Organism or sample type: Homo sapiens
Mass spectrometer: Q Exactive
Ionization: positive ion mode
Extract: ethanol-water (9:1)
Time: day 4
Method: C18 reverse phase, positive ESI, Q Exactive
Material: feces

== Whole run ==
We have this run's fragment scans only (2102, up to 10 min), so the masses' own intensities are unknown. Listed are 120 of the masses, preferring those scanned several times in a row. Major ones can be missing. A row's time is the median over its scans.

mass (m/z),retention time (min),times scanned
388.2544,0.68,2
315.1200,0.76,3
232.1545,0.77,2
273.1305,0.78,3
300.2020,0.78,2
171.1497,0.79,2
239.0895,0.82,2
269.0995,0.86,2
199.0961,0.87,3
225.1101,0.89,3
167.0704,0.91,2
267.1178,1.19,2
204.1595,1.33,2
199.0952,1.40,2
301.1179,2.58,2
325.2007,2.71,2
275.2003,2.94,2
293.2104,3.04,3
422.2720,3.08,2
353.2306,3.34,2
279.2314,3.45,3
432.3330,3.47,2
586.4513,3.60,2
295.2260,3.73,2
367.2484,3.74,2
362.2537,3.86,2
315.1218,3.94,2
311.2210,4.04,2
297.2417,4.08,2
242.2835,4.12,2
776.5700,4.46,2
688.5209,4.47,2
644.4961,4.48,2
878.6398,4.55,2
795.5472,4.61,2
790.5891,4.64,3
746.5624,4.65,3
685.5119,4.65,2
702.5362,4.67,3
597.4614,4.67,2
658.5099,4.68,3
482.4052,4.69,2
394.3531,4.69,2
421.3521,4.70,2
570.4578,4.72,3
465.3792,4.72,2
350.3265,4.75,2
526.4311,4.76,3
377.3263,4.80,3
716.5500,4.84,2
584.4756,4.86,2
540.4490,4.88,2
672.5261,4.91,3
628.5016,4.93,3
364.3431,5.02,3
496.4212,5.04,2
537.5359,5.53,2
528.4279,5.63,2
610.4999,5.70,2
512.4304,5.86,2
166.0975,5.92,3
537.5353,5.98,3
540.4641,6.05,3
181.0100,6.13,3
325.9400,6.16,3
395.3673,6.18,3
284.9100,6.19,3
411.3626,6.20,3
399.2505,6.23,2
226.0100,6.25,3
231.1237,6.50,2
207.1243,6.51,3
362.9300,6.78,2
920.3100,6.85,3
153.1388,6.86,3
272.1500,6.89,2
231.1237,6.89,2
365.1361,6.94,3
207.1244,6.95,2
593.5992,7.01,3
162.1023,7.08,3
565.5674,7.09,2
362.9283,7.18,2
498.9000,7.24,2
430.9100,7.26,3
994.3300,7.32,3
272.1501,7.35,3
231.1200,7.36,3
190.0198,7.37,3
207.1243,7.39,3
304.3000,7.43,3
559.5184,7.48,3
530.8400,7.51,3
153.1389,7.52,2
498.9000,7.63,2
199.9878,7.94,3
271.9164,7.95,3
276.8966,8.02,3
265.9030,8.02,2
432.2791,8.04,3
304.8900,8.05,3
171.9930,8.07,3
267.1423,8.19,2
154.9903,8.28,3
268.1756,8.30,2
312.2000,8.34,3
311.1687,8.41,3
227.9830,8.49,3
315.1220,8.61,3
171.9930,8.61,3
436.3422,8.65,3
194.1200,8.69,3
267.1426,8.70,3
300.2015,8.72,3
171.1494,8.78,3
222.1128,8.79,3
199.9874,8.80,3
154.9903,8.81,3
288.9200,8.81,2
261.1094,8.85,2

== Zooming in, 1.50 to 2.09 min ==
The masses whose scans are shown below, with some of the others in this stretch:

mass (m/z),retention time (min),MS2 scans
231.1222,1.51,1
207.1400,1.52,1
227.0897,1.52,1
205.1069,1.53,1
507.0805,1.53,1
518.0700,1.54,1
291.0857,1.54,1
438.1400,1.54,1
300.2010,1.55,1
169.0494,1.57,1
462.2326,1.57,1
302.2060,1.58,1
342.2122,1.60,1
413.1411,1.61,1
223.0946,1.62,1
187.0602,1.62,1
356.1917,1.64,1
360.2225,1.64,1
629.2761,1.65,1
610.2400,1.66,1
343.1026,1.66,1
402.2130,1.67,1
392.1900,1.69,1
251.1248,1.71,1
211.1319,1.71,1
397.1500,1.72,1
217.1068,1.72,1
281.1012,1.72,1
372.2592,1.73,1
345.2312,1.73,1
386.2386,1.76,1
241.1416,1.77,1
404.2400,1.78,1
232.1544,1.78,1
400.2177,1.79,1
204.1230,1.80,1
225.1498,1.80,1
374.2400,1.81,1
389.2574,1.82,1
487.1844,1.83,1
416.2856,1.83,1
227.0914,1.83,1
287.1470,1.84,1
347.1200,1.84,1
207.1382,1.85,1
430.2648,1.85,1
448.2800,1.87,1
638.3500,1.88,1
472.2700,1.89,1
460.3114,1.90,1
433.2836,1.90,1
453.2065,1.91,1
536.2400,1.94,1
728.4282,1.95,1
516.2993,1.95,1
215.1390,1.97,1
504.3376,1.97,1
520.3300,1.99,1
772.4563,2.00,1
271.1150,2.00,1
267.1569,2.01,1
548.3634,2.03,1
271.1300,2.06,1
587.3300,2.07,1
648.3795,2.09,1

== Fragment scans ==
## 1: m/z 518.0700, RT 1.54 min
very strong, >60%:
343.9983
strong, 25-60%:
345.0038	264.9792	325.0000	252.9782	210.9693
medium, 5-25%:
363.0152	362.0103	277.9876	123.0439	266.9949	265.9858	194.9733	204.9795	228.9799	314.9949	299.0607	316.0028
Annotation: No confident match or formula.

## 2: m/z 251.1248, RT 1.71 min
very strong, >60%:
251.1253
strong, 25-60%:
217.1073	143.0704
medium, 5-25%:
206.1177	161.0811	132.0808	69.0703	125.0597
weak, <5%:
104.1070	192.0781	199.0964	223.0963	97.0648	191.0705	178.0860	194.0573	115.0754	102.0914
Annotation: Best ion formula, uncertain: C12H20NaO4+. A better scan would help confirm this.

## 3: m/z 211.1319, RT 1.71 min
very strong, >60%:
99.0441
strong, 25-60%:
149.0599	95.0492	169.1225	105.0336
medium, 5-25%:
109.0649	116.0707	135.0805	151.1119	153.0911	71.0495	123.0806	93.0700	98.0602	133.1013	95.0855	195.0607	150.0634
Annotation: Ion C12H19O3+, likely [M+H]+ of C12H18O3; structure open.
Peak assignments: m/z 71.0495 C4H7O+; m/z 93.0700 C7H9+; m/z 95.0492 C6H7O+; m/z 95.0855 C7H11+; m/z 99.0441 C5H7O2+; m/z 105.0336 C7H5O+; m/z 109.0649 C7H9O+; m/z 123.0806 C8H11O+ (loss of C4H8O2); m/z 133.1013 C10H13+ (loss of C2H6O3); m/z 135.0805 C9H11O+ (loss of C3H8O2); m/z 149.0599 C9H9O2+; m/z 151.1119 C10H15O+ (loss of C2H4O2); m/z 153.0911 C9H13O2+ (loss of C3H6O); m/z 169.1225 C10H17O2+ (loss of C2H2O)

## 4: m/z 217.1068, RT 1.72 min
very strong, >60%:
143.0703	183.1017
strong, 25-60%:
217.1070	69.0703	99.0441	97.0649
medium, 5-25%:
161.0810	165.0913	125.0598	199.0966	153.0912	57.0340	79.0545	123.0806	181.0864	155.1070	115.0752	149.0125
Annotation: Ion C10H17O5+, likely [M+H]+ of C10H16O5; structure open.
Peak assignments: m/z 57.0340 C3H5O+; m/z 69.0703 C5H9+; m/z 79.0545 C6H7+; m/z 97.0649 C6H9O+; m/z 99.0441 C5H7O2+; m/z 115.0752 C6H11O2+; m/z 123.0806 C8H11O+ (loss of C2H6O4); m/z 125.0598 C7H9O2+ (loss of C3H8O3); m/z 143.0703 C7H11O3+ (loss of C3H6O2); m/z 153.0912 C9H13O2+ (loss of CH2O2 + H2O); m/z 155.1070 C9H15O2+ (loss of CH2O3); m/z 161.0810 C7H13O4+ (loss of C3H4O); m/z 181.0864 C10H13O3+ (loss of 2 H2O); m/z 199.0966 C10H15O4+ (loss of H2O); m/z 217.1070 C10H17O5+ (precursor)

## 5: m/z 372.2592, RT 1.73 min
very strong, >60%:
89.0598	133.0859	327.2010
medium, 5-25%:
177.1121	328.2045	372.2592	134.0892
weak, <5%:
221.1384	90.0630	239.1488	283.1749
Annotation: Ion C16H38NO8+, likely [M+NH4]+ of C16H34O8; structure open. Likely class: Organooxygen compounds.
Peak assignments: m/z 89.0598 C4H9O2+; m/z 133.0859 C6H13O3+; m/z 177.1121 C8H17O4+; m/z 239.1488 C10H23O6+; m/z 327.2010 C14H31O8+ (loss of C2H7N); m/z 372.2592 C16H38NO8+ (precursor)

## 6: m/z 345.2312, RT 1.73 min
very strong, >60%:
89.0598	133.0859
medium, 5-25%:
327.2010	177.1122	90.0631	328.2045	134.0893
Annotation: [M+NH4]+ of C14H30O8, probably heptaethylene glycol, OCCOCCOCCOCCOCCOCCOCCO. Likely class: Organooxygen compounds. The selected precursor is its M+1 isotope peak.

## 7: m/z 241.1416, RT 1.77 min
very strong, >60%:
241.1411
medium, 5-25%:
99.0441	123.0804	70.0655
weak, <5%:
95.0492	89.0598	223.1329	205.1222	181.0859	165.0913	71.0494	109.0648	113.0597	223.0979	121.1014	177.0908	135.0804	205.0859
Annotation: Small ions: 89.0598 C4H9O2+, 70.0655 C4H8N+. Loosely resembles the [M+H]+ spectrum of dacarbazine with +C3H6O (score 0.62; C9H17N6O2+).

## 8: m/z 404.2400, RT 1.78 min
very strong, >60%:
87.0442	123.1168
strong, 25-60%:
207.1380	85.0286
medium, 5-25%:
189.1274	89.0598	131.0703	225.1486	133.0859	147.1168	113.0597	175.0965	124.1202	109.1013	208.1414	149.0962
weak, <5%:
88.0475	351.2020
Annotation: Small ions: 147.1168 C11H15+, 123.1168 C9H15+, 109.1013 C8H13+, 89.0598 C4H9O2+, 87.0442 C4H7O2+, 85.0286 C4H5O2+.

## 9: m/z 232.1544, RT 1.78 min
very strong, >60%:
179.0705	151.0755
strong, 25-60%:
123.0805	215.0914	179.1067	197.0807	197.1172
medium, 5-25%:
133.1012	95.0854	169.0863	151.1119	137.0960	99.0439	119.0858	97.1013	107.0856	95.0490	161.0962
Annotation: Ion C11H22NO4+, likely [M+NH4]+ of C11H18O4; structure open.
Peak assignments: m/z 95.0490 C6H7O+; m/z 95.0854 C7H11+; m/z 97.1013 C7H13+; m/z 99.0439 C5H7O2+; m/z 107.0856 C8H11+; m/z 119.0858 C9H11+; m/z 123.0805 C8H11O+; m/z 133.1012 C10H13+; m/z 137.0960 C9H13O+; m/z 151.0755 C9H11O2+; m/z 151.1119 C10H15O+; m/z 161.0962 C11H13O+; m/z 169.0863 C9H13O3+; m/z 179.1067 C11H15O2+ (loss of 2 H2O + NH3); m/z 197.1172 C11H17O3+ (loss of H2O + NH3)

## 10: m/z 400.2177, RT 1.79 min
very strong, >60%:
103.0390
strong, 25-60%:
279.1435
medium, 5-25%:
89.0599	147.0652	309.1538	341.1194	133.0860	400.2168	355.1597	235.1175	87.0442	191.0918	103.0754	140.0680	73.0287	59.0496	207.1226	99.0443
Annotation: Ion C16H34NO10+, likely [M+NH4]+ of C16H30O10; structure open.
Peak assignments: m/z 59.0496 C3H7O+; m/z 73.0287 C3H5O2+; m/z 87.0442 C4H7O2+; m/z 89.0599 C4H9O2+; m/z 99.0443 C5H7O2+; m/z 103.0390 C4H7O3+; m/z 103.0754 C5H11O2+; m/z 133.0860 C6H13O3+; m/z 147.0652 C6H11O4+; m/z 191.0918 C8H15O5+; m/z 207.1226 C9H19O5+; m/z 235.1175 C10H19O6+; m/z 279.1435 C12H23O7+; m/z 309.1538 C13H25O8+ (loss of C3H9NO2); m/z 355.1597 C14H27O10+ (loss of C2H7N); m/z 400.2168 C16H34NO10+ (precursor)

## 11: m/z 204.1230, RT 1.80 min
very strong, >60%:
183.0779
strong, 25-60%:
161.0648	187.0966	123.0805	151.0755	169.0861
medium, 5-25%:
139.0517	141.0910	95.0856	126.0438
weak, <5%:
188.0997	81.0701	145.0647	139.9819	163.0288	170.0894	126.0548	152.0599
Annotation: The ion is C9H18NO4+. A better scan would help confirm this. Much of the strong signal is not assigned to this ion.

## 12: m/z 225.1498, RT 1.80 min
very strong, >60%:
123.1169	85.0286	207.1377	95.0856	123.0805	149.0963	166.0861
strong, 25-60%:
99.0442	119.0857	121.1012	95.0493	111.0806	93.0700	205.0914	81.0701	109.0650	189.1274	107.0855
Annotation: Ion C13H21O3+, likely [M+H]+ of C13H20O3; structure open.
Peak assignments: m/z 81.0701 C6H9+; m/z 85.0286 C4H5O2+; m/z 93.0700 C7H9+; m/z 95.0493 C6H7O+; m/z 95.0856 C7H11+; m/z 99.0442 C5H7O2+; m/z 107.0855 C8H11+; m/z 109.0650 C7H9O+; m/z 111.0806 C7H11O+; m/z 119.0857 C9H11+; m/z 121.1012 C9H13+; m/z 123.0805 C8H11O+; m/z 123.1169 C9H15+; m/z 149.0963 C10H13O+ (loss of C3H8O2); m/z 189.1274 C13H17O+ (loss of 2 H2O); m/z 207.1377 C13H19O2+ (loss of H2O)

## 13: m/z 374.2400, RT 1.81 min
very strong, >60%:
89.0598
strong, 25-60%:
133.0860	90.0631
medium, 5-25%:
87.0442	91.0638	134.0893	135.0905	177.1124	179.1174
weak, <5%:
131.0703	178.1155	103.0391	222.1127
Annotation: Small ions: 89.0598 C4H9O2+, 87.0442 C4H7O2+.

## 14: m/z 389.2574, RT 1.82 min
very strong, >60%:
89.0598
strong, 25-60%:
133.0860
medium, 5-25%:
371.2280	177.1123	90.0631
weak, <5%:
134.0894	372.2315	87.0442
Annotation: [M+NH4]+ of C16H34O9, probably Octaethylene glycol, OCCOCCOCCOCCOCCOCCOCCOCCO. Likely class: Organooxygen compounds. The selected precursor is its M+1 isotope peak.

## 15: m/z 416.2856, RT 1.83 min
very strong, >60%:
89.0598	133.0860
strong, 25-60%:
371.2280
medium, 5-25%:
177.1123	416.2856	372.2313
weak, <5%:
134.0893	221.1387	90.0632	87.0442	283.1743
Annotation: Ion C18H42NO9+, likely [M+NH4]+ of C18H38O9; structure open. Likely class: Organooxygen compounds.
Ranked candidates for C18H38O9 [M+NH4]+: 3,6,9,12,15,18,21,24-octaoxahexacosan-1-ol, CCOCCOCCOCCOCCOCCOCCOCCOCCO (0.41); something else (0.59)
Peak assignments: m/z 89.0598 C4H9O2+; m/z 133.0860 C6H13O3+; m/z 177.1123 C8H17O4+; m/z 371.2280 C16H35O9+ (loss of C2H7N); m/z 416.2856 C18H42NO9+ (precursor)

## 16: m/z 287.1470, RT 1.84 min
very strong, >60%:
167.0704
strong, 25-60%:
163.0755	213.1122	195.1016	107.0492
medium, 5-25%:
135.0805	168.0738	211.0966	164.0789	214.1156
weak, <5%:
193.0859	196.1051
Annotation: Ion C14H23O6+, likely [M+H]+ of C14H22O6; structure open.
Ranked candidates for C14H22O6 [M+H]+: COc1cc(CCCO)cc(OC)c1OC(CO)CO (0.14); something else (0.86)
Peak assignments: m/z 107.0492 C7H7O+; m/z 135.0805 C9H11O+; m/z 167.0704 C9H11O3+; m/z 193.0859 C11H13O3+; m/z 195.1016 C11H15O3+ (loss of C3H8O3); m/z 211.0966 C11H15O4+ (loss of C3H8O2); m/z 213.1122 C11H17O4+ (loss of C3H6O2)

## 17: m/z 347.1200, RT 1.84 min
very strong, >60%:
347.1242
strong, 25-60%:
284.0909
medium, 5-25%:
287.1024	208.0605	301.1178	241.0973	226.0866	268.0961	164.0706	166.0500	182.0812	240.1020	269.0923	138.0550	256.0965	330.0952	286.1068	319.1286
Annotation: Mass differences fit NH3 to 330.0952. Tentative formulas, best first: C15H20N2NaO6+, score 0.19; C12H24KN2O7+, score 0.10.

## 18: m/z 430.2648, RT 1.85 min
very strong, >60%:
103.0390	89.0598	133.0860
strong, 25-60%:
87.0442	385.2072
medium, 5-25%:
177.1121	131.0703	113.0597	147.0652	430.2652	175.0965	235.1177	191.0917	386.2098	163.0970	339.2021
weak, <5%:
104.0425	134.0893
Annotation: [M+NH4]+ of C18H36O10; best candidate, uncertain: CCOC(=O)COCCOCCOCCOCCOCCOCCOCCO. Likely class: Carboxylic acids and derivatives.
Ranked candidates for C18H36O10 [M+NH4]+: CCOC(=O)COCCOCCOCCOCCOCCOCCOCCO (0.67); COC(=O)CCOCCOCCOCCOCCOCCOCCOCCO (0.05); something else (0.28)
Peak assignments: m/z 87.0442 C4H7O2+; m/z 89.0598 C4H9O2+; m/z 103.0390 C4H7O3+; m/z 113.0597 C6H9O2+; m/z 131.0703 C6H11O3+; m/z 133.0860 C6H13O3+; m/z 147.0652 C6H11O4+; m/z 163.0970 C7H15O4+; m/z 175.0965 C8H15O4+; m/z 177.1121 C8H17O4+; m/z 191.0917 C8H15O5+; m/z 235.1177 C10H19O6+; m/z 339.2021 C15H31O8+ (loss of C3H9NO2); m/z 385.2072 C16H33O10+ (loss of C2H7N); m/z 430.2652 C18H40NO10+ (precursor)

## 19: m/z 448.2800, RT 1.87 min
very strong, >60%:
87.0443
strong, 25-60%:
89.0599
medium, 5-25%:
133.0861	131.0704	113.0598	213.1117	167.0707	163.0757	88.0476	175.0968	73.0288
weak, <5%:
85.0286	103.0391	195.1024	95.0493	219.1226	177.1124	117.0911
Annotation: Small ions: 89.0599 C4H9O2+, 87.0443 C4H7O2+, 73.0288 C3H5O2+. Tentative formulas, best first: C24H38N3O5+, score 0.12; C22H43NO6P+, score 0.09.

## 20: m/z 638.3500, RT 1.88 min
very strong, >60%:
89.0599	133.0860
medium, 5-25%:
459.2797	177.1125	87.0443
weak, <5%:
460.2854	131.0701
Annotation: Small ions: 89.0599 C4H9O2+, 87.0443 C4H7O2+.

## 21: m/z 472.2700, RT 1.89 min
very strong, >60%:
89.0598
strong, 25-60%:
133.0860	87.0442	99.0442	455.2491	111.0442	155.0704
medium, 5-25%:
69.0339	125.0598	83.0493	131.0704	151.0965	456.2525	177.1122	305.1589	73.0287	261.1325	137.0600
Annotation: Small ions: 89.0598 C4H9O2+, 87.0442 C4H7O2+, 73.0287 C3H5O2+, 69.0339 C4H5O+. Tentative formulas, best first: C27H38NO6+, score 0.45.

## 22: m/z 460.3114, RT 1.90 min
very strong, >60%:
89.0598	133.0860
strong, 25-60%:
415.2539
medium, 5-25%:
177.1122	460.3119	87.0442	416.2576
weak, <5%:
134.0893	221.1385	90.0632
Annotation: [M+NH4]+ of C20H42O10; best candidate, uncertain: PEG-10EO, CCOCCOCCOCCOCCOCCOCCOCCOCCOCCO. Likely class: Organooxygen compounds.
Ranked candidates for C20H42O10 [M+NH4]+: PEG-10EO, CCOCCOCCOCCOCCOCCOCCOCCOCCOCCO (0.55); something else (0.45)
Peak assignments: m/z 87.0442 C4H7O2+; m/z 89.0598 C4H9O2+; m/z 133.0860 C6H13O3+; m/z 177.1122 C8H17O4+; m/z 221.1385 C10H21O5+; m/z 415.2539 C18H39O10+ (loss of C2H7N); m/z 460.3119 C20H46NO10+ (precursor)

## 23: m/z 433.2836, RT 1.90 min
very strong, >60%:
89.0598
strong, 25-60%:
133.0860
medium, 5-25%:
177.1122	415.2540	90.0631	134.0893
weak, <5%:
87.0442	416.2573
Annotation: [M+NH4]+ of C18H38O10; best candidate, uncertain: Nonaethylene glycol, OCCOCCOCCOCCOCCOCCOCCOCCOCCO. The selected precursor is its M+1 isotope peak.

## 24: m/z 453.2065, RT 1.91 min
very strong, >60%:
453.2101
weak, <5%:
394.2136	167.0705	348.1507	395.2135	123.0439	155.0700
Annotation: Unassigned.

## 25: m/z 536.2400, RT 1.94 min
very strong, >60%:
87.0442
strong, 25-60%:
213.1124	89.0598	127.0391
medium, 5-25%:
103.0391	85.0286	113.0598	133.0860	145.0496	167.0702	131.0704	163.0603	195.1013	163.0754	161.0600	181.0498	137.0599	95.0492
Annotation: Small ions: 103.0391 C4H7O3+, 89.0598 C4H9O2+, 87.0442 C4H7O2+, 85.0286 C4H5O2+. Tentative formulas, best first: C27H39NO8P+, score 0.13.

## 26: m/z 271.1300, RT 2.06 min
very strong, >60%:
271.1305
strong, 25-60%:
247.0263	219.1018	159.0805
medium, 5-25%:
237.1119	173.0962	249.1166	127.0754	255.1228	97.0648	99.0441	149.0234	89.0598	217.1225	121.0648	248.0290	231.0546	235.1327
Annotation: Best ion formula, uncertain: C15H20NaO3+.
Ranked candidates for C15H20O3 [M+Na]+: Amiloxate, COc1ccc(C=CC(=O)OCCC(C)C)cc1 (0.33); 6-hydroxyhexyl 3-phenylprop-2-enoate, O=C(C=Cc1ccccc1)OCCCCCCO (0.03); something else (0.64)
Peak assignments: m/z 97.0648 C6H9O+; m/z 99.0441 C5H7O2+; m/z 121.0648 C8H9O+; m/z 127.0754 C7H11O2+; m/z 149.0234 C8H5O3+; m/z 159.0805 C11H11O+; m/z 173.0962 C12H13O+ (loss of C3H7NaO2); m/z 217.1225 C14H17O2+ (loss of CH3NaO); m/z 219.1018 C13H15O3+ (loss of C2H5Na); m/z 235.1327 C14H19O3+ (loss of CHNa); m/z 271.1305 C15H20NaO3+ (precursor)

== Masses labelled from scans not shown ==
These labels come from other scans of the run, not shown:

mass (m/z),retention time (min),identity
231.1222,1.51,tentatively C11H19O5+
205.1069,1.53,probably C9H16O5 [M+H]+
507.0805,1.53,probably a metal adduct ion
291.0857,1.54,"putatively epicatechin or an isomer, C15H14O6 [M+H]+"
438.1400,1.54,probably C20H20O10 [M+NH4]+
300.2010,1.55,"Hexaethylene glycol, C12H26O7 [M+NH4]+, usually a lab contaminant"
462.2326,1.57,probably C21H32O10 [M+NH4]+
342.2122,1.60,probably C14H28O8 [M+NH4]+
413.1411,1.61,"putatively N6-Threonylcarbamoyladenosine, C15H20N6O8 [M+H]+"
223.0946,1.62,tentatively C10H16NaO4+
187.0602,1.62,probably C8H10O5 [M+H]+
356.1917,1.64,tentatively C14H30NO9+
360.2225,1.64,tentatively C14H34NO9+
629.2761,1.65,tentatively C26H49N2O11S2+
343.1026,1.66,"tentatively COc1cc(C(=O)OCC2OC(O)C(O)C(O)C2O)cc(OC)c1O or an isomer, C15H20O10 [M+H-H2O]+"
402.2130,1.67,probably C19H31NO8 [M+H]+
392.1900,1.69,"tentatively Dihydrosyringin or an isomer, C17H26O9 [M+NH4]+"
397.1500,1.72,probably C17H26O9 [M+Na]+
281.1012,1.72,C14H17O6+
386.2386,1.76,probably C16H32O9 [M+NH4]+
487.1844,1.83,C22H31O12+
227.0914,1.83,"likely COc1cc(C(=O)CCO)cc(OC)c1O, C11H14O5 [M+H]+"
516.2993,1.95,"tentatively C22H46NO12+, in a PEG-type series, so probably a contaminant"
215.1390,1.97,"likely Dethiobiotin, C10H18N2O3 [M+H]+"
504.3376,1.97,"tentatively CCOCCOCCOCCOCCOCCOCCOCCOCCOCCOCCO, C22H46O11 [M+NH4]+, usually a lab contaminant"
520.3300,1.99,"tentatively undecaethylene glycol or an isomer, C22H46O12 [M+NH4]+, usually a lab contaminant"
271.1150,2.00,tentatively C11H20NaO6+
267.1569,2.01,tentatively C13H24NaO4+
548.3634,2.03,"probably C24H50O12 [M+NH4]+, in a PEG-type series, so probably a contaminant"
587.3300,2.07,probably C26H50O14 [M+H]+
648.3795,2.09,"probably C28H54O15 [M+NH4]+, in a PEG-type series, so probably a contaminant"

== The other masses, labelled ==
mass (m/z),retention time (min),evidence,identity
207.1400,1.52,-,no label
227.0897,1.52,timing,probably [M+Na]+ of the molecule that gives 205.1069 (C9H16O5)
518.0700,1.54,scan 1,no label
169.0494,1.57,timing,probably [M+H-H2O]+ of the molecule that gives 187.0602 (C8H10O5)
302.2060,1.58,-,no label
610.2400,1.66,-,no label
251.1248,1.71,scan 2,tentatively C12H20NaO4+
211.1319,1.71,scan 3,probably C12H18O3 [M+H]+
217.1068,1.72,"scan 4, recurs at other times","probably C10H16O5 [M+H]+ (perhaps background, or a peak's tail)"
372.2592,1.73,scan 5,"probably C16H34O8 [M+NH4]+, in a PEG-type series, so probably a contaminant"
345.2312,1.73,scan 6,perhaps an isotope peak of C14H34NO8+
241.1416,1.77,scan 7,no label
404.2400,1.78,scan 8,no label
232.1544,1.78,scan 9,probably C11H18O4 [M+NH4]+
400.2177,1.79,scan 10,probably C16H30O10 [M+NH4]+
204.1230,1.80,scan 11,probably C9H18NO4+ (the spectrum may be mixed)
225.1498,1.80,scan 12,probably C13H20O3 [M+H]+
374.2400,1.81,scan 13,no label
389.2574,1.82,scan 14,perhaps an isotope peak of C16H38NO9+
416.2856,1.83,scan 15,"probably C18H38O9 [M+NH4]+, in a PEG-type series, so probably a contaminant"
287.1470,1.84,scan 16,probably C14H22O6 [M+H]+
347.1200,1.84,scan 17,no label
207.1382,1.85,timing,probably [M+H-H2O]+ of the molecule that gives 225.1498 (C13H20O3)
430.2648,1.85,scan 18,"tentatively CCOC(=O)COCCOCCOCCOCCOCCOCCOCCO, C18H36O10 [M+NH4]+, usually a lab contaminant"
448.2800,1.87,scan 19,no label
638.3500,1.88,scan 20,no label
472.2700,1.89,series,"probably a PEG-type polymer or detergent, in a series 44.026 Da apart in neutral mass"
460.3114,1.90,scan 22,"tentatively PEG-10EO, C20H42O10 [M+NH4]+, usually a lab contaminant"
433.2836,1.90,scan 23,perhaps an isotope peak of C18H42NO10+
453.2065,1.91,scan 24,no label
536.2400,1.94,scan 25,no label
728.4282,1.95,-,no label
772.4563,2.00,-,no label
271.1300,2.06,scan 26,tentatively C15H20NaO3+

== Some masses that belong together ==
- At 1.53 min, 2 masses probably come from one molecule, C9H16O5: 205.1069 [M+H]+ and 227.0897 [M+Na]+.
- At 1.62 min, 2 masses probably come from one molecule, C8H10O5: 187.0602 [M+H]+ and 169.0494 [M+H-H2O]+.
- At 1.80 min, 2 masses probably come from one molecule, C13H20O3: 225.1498 [M+H]+ and 207.1382 [M+H-H2O]+.